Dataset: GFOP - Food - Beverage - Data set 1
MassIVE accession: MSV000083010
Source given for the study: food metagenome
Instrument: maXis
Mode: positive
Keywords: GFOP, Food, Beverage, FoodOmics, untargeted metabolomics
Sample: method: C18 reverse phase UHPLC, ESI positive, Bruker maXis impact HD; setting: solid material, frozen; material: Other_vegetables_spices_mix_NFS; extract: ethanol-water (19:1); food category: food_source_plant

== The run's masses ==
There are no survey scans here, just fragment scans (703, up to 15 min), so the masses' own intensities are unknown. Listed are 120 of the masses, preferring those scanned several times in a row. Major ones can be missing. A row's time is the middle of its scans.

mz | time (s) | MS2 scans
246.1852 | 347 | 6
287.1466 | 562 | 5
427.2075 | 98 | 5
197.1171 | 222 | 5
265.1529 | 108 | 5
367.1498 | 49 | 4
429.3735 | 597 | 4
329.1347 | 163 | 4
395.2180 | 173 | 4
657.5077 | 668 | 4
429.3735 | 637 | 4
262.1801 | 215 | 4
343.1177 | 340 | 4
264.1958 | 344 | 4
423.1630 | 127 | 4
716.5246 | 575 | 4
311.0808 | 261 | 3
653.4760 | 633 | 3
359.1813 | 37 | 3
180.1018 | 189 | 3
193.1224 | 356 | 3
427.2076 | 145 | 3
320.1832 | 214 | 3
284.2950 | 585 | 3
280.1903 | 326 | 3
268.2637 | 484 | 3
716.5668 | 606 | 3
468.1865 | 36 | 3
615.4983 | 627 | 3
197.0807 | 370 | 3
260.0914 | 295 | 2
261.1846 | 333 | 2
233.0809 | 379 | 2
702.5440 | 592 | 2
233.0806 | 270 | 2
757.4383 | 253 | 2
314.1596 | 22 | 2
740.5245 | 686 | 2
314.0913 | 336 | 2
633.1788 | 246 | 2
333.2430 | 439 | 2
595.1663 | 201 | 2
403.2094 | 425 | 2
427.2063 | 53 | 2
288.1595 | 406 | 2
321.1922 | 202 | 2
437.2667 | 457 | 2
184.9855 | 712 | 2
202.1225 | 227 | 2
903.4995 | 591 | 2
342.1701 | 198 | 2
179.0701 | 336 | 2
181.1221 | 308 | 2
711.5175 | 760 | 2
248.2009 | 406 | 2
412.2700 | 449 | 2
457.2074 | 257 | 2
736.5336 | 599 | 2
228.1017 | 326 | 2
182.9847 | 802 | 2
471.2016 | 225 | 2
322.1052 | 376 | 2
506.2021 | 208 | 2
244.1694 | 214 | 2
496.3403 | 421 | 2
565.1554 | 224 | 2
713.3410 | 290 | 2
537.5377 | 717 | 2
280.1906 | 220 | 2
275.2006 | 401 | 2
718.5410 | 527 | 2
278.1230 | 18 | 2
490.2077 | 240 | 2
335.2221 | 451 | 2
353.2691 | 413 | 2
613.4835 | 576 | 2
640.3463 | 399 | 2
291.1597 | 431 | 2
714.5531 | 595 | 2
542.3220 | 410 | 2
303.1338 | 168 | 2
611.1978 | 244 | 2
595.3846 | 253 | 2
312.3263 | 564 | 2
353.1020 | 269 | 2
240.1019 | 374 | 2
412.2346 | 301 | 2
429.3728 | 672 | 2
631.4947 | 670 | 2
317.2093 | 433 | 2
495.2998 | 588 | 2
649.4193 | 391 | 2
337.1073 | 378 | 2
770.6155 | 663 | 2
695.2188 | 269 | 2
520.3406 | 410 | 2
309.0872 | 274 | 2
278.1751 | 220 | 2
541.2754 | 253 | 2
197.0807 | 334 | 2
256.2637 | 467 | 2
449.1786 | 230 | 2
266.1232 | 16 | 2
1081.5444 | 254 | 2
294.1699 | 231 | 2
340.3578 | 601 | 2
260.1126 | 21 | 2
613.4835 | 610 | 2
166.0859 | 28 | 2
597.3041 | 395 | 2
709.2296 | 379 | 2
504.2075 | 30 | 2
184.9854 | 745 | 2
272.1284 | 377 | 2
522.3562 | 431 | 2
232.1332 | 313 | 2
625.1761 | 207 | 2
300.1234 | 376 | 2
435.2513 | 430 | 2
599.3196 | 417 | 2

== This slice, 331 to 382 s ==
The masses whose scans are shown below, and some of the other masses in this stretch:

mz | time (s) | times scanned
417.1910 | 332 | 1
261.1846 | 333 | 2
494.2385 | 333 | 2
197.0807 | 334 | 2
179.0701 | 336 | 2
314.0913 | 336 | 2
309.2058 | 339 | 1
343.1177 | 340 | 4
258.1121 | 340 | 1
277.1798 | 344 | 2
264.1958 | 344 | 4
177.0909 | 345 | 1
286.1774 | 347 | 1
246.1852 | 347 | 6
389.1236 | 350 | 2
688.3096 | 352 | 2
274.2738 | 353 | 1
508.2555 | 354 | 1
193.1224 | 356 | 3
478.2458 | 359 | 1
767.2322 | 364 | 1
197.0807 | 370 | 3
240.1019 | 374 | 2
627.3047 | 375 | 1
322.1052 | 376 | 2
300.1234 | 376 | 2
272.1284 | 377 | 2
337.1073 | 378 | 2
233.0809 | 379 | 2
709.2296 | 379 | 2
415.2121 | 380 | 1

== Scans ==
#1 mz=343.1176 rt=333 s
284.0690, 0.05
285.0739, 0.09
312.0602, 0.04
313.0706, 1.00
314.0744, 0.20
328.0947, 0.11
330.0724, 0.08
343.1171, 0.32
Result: [M+H]+ of C19H18O6. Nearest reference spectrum 6-Demethoxytangeretin, COc1ccc(-c2cc(=O)c3c(OC)cc(OC)c(OC)c3o2)cc1; the fit is partial, so an isomer is as likely. Class: Flavonoids.

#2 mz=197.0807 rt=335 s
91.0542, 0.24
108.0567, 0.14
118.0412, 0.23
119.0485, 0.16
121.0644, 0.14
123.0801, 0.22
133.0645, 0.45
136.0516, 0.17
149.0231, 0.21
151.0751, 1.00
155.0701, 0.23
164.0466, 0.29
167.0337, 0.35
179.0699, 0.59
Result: Xanthoxylin, C10H12O4, [M+H]+, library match (level 2). SMILES COc1cc(O)c(C(C)=O)c(OC)c1. Belongs to Organic oxygen compounds > Organooxygen compounds.

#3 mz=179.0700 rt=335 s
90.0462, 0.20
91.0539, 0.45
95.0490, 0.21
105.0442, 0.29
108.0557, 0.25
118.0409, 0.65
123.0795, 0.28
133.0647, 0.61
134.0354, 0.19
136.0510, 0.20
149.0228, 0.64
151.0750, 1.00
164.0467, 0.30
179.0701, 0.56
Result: Comes out with scan 2, and together they fit one molecule, C10H12O4, as [M+H]+ there and [M+H-H2O]+ here. The ion is then C10H11O3+.

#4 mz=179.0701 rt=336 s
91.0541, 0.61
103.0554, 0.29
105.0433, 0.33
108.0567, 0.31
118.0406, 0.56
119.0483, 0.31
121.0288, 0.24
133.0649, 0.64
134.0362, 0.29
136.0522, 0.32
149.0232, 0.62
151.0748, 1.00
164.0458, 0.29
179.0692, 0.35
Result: Comes out with scan 2, and the two masses fit one molecule, C10H12O4, as [M+H]+ there and [M+H-H2O]+ here. The ion is then C10H11O3+.

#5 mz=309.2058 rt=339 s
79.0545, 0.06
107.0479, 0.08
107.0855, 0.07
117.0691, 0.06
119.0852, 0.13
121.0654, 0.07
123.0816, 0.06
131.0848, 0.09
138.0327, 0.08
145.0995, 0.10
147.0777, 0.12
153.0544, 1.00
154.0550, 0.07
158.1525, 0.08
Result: Ion formula C18H29O4+; adduct and structure open. (p = 1.00)

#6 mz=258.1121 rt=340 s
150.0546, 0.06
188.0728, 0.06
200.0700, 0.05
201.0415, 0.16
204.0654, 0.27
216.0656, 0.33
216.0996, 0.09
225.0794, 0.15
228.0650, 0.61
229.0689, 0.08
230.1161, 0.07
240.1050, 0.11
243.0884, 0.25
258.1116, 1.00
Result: Likely formula C15H15NO3 ([M+H]+, ion C15H16NO3+). (p = 0.79). Likely class: Quinolines and derivatives.
Chance of each structure for C15H15NO3 [M+H]+:
  Haplamine, COc1ccc2[nH]c(=O)c3c(c2c1)OC(C)(C)C=C3: 16%
  COc1cccc2c3c(c(O)nc12)C=CC(C)(C)O3: 9%
  8-methoxy-2,2-dimethylpyrano[3,2-c]quinolin-5-ol, COc1ccc2c3c(c(=O)[nH]c2c1)C=CC(C)(C)O3: 7%
  not listed: 68%

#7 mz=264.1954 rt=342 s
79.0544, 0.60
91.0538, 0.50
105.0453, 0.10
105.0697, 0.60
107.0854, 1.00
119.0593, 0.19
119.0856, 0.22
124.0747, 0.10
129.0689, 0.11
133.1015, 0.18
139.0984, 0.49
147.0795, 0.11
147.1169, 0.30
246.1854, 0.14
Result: [M+H]+ of C16H25NO2; a weak lead is Hydroxy-alpha-sanshool, CC=CC=CC=CCCC=CC(=O)NCC(C)(C)O or something close to it. (p = 0.58)

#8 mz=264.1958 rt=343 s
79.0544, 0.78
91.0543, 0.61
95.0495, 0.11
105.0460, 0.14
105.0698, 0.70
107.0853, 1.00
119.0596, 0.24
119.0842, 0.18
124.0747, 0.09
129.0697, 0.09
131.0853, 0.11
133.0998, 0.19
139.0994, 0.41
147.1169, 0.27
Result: [M+H]+ of C16H25NO2; a weak lead is Hydroxy-alpha-sanshool, CC=CC=CC=CCCC=CC(=O)NCC(C)(C)O or something close to it. (p = 0.58)

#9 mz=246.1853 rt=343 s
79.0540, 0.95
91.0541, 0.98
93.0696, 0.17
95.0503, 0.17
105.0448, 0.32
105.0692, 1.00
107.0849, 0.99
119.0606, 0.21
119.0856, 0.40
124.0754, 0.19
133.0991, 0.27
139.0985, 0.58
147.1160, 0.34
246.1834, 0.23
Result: Comes out with scan 7, and together they fit one molecule, C16H25NO2, as [M+H]+ there and [M+H-H2O]+ here. The ion is then C16H24NO+.
Chance of each structure:
  Hydroxy-alpha-sanshool, CC=CC=CC=CCCC=CC(=O)NCC(C)(C)O as [M+H-H2O]+: 28%
  N-(2-methylprop-2-enyl)dodeca-2,6,8,10-tetraenamide, C=C(C)CNC(=O)C=CCCC=CC=CC=CC as [M+H]+: 23%
  not listed: 49%

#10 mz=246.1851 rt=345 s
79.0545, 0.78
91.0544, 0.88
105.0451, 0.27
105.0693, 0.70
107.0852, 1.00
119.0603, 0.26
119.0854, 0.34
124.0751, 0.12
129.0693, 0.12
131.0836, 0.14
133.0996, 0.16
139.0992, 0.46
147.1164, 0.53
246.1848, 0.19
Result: Appears at about the same time as scan 7, and the two masses fit one molecule, C16H25NO2, as [M+H]+ there and [M+H-H2O]+ here. The ion is then C16H24NO+.
Chance of each structure:
  Hydroxy-alpha-sanshool, CC=CC=CC=CCCC=CC(=O)NCC(C)(C)O as [M+H-H2O]+: 28%
  N-(2-methylprop-2-enyl)dodeca-2,6,8,10-tetraenamide, C=C(C)CNC(=O)C=CCCC=CC=CC=CC as [M+H]+: 23%
  not listed: 49%

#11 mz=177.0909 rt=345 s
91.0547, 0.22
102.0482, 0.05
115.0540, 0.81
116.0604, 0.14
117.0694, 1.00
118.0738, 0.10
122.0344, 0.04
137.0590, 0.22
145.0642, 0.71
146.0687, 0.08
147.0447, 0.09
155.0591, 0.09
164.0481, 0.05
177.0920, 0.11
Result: Ion formula C11H13O2+; adduct and structure open. (p = 1.00).
Chance of each structure for C11H12O2 [M+H]+:
  4-buta-1,3-dienyl-2-methoxyphenol, C=CC=Cc1ccc(O)c(OC)c1: 11%
  not listed: 89%

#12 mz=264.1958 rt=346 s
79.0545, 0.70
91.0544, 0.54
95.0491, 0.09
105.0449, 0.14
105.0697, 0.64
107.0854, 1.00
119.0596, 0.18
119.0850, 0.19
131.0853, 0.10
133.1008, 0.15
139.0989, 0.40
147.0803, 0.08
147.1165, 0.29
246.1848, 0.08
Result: Ion formula C16H26NO2+; adduct and structure open. (p = 1.00)

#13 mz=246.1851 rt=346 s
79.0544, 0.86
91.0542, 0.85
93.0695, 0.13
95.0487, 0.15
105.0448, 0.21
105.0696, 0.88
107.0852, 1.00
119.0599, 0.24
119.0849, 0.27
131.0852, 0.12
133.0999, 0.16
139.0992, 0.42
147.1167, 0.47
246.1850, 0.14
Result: Elutes with scan 7, and the two masses fit one molecule, C16H25NO2, as [M+H]+ there and [M+H-H2O]+ here. The ion is then C16H24NO+.
Chance of each structure:
  Hydroxy-alpha-sanshool, CC=CC=CC=CCCC=CC(=O)NCC(C)(C)O as [M+H-H2O]+: 28%
  N-(2-methylprop-2-enyl)dodeca-2,6,8,10-tetraenamide, C=C(C)CNC(=O)C=CCCC=CC=CC=CC as [M+H]+: 23%
  not listed: 49%

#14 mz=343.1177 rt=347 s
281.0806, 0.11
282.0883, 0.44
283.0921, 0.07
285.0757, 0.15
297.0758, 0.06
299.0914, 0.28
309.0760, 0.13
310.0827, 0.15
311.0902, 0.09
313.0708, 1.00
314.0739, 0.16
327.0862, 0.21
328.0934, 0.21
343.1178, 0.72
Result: Scutellarein tetramethyl ether, C19H18O6, [M+H]+, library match (level 2). SMILES COc1ccc(-c2cc(=O)c3c(OC)c(OC)c(OC)cc3o2)cc1. (Flavonoids)

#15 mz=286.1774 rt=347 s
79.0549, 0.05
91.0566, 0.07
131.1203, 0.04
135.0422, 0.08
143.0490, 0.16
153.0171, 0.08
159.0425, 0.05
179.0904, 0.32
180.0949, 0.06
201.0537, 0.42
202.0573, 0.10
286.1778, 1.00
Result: Elutes with scan 7, and the two masses fit one molecule, C16H25NO2, as [M+H]+ there and [M+Na]+ here. That would make the ion C16H25NNaO2+.

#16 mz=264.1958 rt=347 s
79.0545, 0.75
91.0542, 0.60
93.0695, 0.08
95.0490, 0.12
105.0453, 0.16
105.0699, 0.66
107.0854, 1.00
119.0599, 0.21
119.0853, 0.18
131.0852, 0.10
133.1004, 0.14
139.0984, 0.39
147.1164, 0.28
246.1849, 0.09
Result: Ion formula C16H26NO2+; adduct and structure open. (p = 1.00)

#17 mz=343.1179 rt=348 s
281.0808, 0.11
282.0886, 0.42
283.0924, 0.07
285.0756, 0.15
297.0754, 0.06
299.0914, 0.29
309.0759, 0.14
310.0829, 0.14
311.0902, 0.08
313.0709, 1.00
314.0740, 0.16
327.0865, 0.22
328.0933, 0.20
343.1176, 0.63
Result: Putatively Scutellarein tetramethyl ether (C19H18O6, [M+H]+): COc1ccc(-c2cc(=O)c3c(OC)c(OC)c(OC)cc3o2)cc1. Belongs to Phenylpropanoids and polyketides / Flavonoids.

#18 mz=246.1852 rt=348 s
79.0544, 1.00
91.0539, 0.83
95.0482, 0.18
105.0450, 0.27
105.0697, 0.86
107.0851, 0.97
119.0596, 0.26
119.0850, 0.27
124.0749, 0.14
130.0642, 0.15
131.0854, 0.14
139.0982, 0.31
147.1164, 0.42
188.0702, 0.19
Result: Elutes with scan 7, and the two masses fit one molecule, C16H25NO2, as [M+H]+ there and [M+H-H2O]+ here. So this ion is probably C16H24NO+.
Chance of each structure:
  Hydroxy-alpha-sanshool, CC=CC=CC=CCCC=CC(=O)NCC(C)(C)O as [M+H-H2O]+: 28%
  N-(2-methylprop-2-enyl)dodeca-2,6,8,10-tetraenamide, C=C(C)CNC(=O)C=CCCC=CC=CC=CC as [M+H]+: 23%
  not listed: 49%

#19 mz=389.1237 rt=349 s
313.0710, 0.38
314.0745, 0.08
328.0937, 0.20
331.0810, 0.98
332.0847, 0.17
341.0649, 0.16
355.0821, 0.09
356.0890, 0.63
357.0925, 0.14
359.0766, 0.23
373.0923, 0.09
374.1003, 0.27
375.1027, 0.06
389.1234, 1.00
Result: C20H20O8, [M+H]+: Artemetin or an isomer (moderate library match). O(C)c1c(OC)cc2oc(-c3ccc(OC)c(OC)c3)c(OC)c(=O)c2c1O. (Phenylpropanoids and polyketides / Flavonoids)

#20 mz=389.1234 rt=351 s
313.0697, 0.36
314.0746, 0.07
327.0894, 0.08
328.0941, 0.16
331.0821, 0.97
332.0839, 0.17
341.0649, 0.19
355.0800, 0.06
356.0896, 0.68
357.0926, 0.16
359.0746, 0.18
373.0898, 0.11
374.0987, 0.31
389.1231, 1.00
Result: C20H20O8, [M+H]+: Artemetin or an isomer (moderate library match). c1cc(-c2oc3cc(OC)c(OC)c(O)c3c(=O)c2OC)cc(OC)c1OC. Compound class: Phenylpropanoids and polyketides / Flavonoids.

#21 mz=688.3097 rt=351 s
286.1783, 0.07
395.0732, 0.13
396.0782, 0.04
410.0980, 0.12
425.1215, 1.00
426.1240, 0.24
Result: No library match. Ranked ion formulas (unconfirmed): C32H51NO13P+, score 0.62.

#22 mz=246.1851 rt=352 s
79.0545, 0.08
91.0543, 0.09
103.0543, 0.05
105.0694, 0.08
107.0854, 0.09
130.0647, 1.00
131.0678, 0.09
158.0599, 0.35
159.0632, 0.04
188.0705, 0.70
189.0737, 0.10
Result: Appears at about the same time as scan 7, and together they fit one molecule, C16H25NO2, as [M+H]+ there and [M+H-H2O]+ here. The ion is then C16H24NO+.

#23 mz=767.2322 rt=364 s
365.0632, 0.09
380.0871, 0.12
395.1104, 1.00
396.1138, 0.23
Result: Ion formula C40H40NaO14+; adduct and structure open. (p = 1.00) Likely class: Flavonoids.

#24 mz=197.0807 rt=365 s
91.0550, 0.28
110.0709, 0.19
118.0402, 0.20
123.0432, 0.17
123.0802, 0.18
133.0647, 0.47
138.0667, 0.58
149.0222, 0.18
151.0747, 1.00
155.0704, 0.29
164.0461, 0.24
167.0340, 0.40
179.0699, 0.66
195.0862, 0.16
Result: [M+H]+ of C10H12O4. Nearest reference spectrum Xanthoxylin, COc1cc(O)c(C(C)=O)c(OC)c1; the fit is partial, so an isomer is as likely. (Organic oxygen compounds / Organooxygen compounds)

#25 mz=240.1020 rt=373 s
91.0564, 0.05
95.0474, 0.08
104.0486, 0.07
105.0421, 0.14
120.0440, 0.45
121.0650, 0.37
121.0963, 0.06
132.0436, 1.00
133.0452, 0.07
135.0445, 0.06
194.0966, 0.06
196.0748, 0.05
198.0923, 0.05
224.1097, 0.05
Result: Ion formula C15H14NO2+; adduct and structure open. (p = 0.99)

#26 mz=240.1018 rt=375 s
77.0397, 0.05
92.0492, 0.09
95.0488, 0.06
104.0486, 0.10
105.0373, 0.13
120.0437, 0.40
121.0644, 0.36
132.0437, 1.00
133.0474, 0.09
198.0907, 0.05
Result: Ion formula C15H14NO2+; adduct and structure open. (p = 0.99)

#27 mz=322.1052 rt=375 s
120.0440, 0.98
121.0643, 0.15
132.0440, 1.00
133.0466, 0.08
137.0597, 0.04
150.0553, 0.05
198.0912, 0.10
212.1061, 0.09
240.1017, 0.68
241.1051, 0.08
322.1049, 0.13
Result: Likely formula C17H17NO4 ([M+Na]+, ion C17H17NNaO4+). This ion alone may not settle the call. (p = 0.81)

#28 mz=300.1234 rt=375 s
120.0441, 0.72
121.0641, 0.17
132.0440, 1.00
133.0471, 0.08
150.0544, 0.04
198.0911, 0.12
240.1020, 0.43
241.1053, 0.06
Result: Elutes with scan 27, and together they fit one molecule, C17H17NO4, as [M+Na]+ there and [M+H]+ here. That would make the ion C17H18NO4+.

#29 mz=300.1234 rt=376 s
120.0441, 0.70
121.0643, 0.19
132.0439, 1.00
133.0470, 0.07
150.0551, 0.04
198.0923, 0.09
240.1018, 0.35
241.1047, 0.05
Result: Comes out with scan 27, and the two masses fit one molecule, C17H17NO4, as [M+Na]+ there and [M+H]+ here. So this ion is probably C17H18NO4+.

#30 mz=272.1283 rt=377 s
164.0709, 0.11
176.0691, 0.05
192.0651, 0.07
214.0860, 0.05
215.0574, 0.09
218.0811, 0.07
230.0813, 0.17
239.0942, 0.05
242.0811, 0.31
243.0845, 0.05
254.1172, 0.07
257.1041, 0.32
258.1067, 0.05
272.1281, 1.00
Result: Level 3: related to the [M+H]+ ion of Haplamine, COc1ccc2[nH]c(=O)c3c(c2c1)OC(C)(C)C=C3, with +CH2 (+14.0157 Da). That gives C16H17NO3 ([M+H]+). The scaffold is a hypothesis.

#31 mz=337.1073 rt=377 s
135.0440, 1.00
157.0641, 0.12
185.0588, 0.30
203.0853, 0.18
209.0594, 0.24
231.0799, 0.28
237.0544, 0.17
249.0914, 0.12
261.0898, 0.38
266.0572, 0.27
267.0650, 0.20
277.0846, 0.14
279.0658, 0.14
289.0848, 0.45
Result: Ion formula C20H17O5+; adduct and structure open. (p = 1.00)

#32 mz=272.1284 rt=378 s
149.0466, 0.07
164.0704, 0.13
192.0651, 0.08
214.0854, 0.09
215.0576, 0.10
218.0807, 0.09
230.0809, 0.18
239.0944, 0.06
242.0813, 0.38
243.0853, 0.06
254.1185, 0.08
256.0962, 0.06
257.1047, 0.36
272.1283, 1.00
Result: Likely formula C16H17NO3 ([M+H]+, ion C16H18NO3+). (p = 0.93). Likely class: Quinolines and derivatives.
Chance of each structure for C16H17NO3 [M+H]+:
  9-methoxy-2,2,6-trimethylpyrano[3,2-c]quinolin-5-one, COc1ccc2c(c1)c1c(c(=O)n2C)C=CC(C)(C)O1: 21%
  Zanthobungeanine, COc1cccc2c3c(c(=O)n(C)c12)C=CC(C)(C)O3: 11%
  8-methoxy-2,2,6-trimethylpyrano[3,2-c]quinolin-5-one, COc1ccc2c3c(c(=O)n(C)c2c1)C=CC(C)(C)O3: 8%
  9-(dimethylamino)-2,2-dimethylpyrano[3,2-c]chromen-5-one, CN(C)c1ccc2oc(=O)c3c(c2c1)OC(C)(C)C=C3: 3%
  not listed: 57%

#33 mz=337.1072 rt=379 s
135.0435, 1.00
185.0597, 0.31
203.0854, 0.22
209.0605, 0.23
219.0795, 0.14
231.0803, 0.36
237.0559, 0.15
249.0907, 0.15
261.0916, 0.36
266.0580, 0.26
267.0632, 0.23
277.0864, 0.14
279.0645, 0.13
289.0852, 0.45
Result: Ion formula C20H17O5+; adduct and structure open. (p = 1.00)

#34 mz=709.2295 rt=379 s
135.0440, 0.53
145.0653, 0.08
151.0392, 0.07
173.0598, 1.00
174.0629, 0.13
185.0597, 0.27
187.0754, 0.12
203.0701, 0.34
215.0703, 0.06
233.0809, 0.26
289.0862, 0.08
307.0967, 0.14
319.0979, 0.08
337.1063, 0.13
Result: Ion formula C40H37O12+; adduct and structure open. (p = 1.00)

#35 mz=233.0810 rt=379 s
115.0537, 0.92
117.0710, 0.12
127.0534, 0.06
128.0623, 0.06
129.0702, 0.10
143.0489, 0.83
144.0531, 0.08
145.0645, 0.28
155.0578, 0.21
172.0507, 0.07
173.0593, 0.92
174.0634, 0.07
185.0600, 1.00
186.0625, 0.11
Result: Ion formula C13H13O4+; adduct and structure open. (p = 0.99)

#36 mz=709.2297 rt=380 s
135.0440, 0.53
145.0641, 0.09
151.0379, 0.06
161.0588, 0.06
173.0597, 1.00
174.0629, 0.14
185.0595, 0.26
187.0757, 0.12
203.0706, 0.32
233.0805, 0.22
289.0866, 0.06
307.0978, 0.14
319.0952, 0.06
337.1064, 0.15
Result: Ion formula C40H37O12+; adduct and structure open. (p = 1.00)

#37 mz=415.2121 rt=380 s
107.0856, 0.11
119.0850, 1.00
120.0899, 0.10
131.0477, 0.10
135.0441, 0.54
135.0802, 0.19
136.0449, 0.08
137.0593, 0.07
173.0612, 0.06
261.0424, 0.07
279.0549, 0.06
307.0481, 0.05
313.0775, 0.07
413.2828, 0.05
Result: Ion formula C24H31O6+; adduct and structure open. (p = 0.95).
Chance of each structure for C24H30O6 [M+H]+:
  Dimethyldibenzylidene sorbitol, Cc1ccc(C2OC3COC(c4ccc(C)c(C)c4)OC3C(C(O)CO)O2)cc1C: 15%
  CCc1ccc(C2OC3COC(c4ccc(CC)cc4)OC3C(C(O)CO)O2)cc1: 8%
  not listed: 77%

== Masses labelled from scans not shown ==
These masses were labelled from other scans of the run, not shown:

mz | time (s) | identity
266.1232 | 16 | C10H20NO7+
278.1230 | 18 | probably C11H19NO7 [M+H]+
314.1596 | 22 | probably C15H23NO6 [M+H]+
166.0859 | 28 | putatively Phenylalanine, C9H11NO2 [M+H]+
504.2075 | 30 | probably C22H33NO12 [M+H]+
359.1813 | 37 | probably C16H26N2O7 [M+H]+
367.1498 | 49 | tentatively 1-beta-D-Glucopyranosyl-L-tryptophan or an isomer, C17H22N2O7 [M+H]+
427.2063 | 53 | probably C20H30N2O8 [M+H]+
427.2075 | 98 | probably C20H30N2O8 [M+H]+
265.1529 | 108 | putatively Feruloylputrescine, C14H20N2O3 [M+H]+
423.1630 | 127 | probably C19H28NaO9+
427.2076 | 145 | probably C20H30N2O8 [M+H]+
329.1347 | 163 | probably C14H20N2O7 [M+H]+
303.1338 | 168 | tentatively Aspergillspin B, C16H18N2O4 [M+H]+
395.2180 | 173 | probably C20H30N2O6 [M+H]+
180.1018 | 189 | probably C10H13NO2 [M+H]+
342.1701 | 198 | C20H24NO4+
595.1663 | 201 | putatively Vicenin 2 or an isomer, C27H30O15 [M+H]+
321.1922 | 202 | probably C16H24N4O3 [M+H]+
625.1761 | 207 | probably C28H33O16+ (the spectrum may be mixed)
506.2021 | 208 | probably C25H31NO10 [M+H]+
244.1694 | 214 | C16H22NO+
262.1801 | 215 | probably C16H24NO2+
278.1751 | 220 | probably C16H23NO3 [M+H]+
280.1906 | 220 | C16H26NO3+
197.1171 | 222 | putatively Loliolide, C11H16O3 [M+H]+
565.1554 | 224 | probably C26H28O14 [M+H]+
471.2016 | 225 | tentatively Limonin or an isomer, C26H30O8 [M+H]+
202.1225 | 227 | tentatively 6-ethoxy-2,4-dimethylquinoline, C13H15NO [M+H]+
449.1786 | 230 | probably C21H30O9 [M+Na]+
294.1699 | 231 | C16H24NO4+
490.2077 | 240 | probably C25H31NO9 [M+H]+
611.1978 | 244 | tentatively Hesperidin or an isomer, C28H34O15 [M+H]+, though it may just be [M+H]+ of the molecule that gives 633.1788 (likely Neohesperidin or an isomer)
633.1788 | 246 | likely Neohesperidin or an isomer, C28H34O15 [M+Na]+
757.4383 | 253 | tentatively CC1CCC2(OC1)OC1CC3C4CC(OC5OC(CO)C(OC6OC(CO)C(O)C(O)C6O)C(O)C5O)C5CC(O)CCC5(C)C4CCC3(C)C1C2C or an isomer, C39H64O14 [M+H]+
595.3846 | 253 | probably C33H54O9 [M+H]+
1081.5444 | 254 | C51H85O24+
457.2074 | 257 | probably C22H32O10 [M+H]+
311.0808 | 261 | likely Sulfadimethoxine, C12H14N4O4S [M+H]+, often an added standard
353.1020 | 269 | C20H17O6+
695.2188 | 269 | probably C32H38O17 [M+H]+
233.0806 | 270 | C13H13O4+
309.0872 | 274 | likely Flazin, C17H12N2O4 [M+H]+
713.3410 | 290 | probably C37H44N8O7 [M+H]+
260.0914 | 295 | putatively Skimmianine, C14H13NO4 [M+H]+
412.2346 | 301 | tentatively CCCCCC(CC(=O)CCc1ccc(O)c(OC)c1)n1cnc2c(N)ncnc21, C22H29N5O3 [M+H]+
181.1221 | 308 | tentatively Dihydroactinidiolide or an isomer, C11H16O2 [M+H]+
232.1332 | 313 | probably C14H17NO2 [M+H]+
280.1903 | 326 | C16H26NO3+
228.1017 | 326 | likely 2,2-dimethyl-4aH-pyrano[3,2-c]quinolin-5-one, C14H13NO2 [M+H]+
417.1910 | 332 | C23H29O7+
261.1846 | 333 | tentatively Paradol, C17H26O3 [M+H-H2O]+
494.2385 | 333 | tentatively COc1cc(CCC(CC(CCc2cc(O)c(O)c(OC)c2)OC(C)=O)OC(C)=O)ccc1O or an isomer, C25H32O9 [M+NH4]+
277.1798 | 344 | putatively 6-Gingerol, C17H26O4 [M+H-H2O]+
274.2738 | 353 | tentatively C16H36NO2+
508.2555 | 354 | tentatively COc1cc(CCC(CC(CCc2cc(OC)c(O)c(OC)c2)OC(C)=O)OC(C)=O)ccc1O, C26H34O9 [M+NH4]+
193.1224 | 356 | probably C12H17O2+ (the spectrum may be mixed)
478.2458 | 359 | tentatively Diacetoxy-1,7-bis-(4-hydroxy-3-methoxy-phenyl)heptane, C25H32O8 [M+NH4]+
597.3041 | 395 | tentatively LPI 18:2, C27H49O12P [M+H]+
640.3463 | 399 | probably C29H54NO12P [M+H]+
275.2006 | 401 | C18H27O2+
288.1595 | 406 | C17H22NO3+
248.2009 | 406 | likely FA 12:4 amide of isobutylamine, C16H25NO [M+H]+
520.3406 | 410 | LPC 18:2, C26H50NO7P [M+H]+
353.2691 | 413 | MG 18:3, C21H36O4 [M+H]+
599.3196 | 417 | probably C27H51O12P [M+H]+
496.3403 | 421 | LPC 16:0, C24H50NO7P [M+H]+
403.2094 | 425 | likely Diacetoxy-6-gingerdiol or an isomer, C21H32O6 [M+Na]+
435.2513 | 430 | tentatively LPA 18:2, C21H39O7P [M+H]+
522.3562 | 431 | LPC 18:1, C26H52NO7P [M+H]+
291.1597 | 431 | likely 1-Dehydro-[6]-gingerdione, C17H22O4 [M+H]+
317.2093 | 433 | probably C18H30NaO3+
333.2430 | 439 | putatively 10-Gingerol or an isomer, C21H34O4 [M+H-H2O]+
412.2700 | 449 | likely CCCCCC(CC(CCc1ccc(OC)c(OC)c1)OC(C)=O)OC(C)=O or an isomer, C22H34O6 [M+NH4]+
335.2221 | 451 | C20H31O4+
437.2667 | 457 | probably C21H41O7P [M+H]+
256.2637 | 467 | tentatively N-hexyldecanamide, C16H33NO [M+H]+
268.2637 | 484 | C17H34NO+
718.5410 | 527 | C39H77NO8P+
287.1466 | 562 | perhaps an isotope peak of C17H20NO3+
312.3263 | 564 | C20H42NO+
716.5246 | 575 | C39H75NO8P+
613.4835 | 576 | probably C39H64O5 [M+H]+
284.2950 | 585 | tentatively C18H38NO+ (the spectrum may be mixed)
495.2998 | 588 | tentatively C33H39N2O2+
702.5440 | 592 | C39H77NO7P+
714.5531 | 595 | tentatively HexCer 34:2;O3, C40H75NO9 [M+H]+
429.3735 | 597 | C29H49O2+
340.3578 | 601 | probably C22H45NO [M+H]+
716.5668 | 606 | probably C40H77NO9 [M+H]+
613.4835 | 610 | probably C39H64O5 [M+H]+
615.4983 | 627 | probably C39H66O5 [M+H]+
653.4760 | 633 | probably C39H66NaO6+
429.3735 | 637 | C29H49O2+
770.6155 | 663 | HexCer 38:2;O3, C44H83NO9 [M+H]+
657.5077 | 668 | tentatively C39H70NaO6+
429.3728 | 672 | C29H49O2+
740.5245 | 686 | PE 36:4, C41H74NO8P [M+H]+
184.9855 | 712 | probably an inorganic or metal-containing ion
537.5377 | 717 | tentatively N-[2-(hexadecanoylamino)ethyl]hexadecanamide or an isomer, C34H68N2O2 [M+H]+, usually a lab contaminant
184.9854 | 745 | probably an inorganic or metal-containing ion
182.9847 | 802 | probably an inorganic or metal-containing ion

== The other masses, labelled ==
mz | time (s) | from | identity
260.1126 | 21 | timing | probably [M+H-H2O]+ of the molecule that gives 278.1230 (C11H19NO7)
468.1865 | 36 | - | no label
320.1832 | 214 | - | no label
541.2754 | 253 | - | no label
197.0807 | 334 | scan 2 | putatively Xanthoxylin, C10H12O4 [M+H]+
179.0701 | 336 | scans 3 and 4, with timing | probably [M+H-H2O]+ of the molecule that gives 197.0807 (putatively Xanthoxylin)
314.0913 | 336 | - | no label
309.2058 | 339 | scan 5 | C18H29O4+
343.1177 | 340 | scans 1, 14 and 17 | putatively Scutellarein tetramethyl ether, C19H18O6 [M+H]+
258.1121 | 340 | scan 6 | probably C15H15NO3 [M+H]+
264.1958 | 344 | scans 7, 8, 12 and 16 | tentatively Hydroxy-alpha-sanshool or an isomer, C16H25NO2 [M+H]+
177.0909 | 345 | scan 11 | C11H13O2+
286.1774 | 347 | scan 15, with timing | probably [M+Na]+ of the molecule that gives 264.1958 (tentatively Hydroxy-alpha-sanshool or an isomer)
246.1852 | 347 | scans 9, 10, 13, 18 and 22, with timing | probably [M+H-H2O]+ of the molecule that gives 264.1958 (tentatively Hydroxy-alpha-sanshool or an isomer)
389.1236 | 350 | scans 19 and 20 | tentatively Artemetin or an isomer, C20H20O8 [M+H]+
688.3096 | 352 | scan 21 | no label
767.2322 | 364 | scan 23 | C40H40NaO14+
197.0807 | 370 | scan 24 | tentatively Xanthoxylin or an isomer, C10H12O4 [M+H]+
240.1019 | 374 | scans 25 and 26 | C15H14NO2+
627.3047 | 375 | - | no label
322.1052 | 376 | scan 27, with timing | probably [M+Na]+ of the molecule that gives 300.1234 (C17H17NO4)
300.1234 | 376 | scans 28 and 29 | probably C17H17NO4 [M+H]+
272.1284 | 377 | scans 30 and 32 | probably C16H17NO3 [M+H]+
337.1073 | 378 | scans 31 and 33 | C20H17O5+
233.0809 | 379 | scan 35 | C13H13O4+
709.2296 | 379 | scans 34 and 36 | C40H37O12+
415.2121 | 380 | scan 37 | C24H31O6+
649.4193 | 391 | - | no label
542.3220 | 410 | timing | probably [M+Na]+ of the molecule that gives 520.3406 (LPC 18:2)
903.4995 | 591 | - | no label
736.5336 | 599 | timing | probably [M+Na]+ of the molecule that gives 714.5531 (tentatively HexCer 34:2;O3)
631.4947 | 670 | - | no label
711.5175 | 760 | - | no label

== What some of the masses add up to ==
- At 18 s, 2 masses probably come from one molecule, C11H19NO7: 278.1230 [M+H]+ and 260.1126 [M+H-H2O]+.
- At 334 s, 2 masses probably come from one molecule, putatively Xanthoxylin (C10H12O4): 197.0807 [M+H]+ and 179.0701 [M+H-H2O]+.
- At 344 s, 3 masses probably come from one molecule, tentatively Hydroxy-alpha-sanshool or an isomer (C16H25NO2): 264.1958 [M+H]+, 286.1774 [M+Na]+ and 246.1852 [M+H-H2O]+.
- At 376 s, 2 masses probably come from one molecule, C17H17NO4: 300.1234 [M+H]+ and 322.1052 [M+Na]+.
- At 410 s, 2 masses probably come from one molecule, LPC 18:2 (C26H50NO7P): 520.3406 [M+H]+ and 542.3220 [M+Na]+.
- At 595 s, 2 masses probably come from one molecule, tentatively HexCer 34:2;O3 (C40H75NO9): 714.5531 [M+H]+ and 736.5336 [M+Na]+.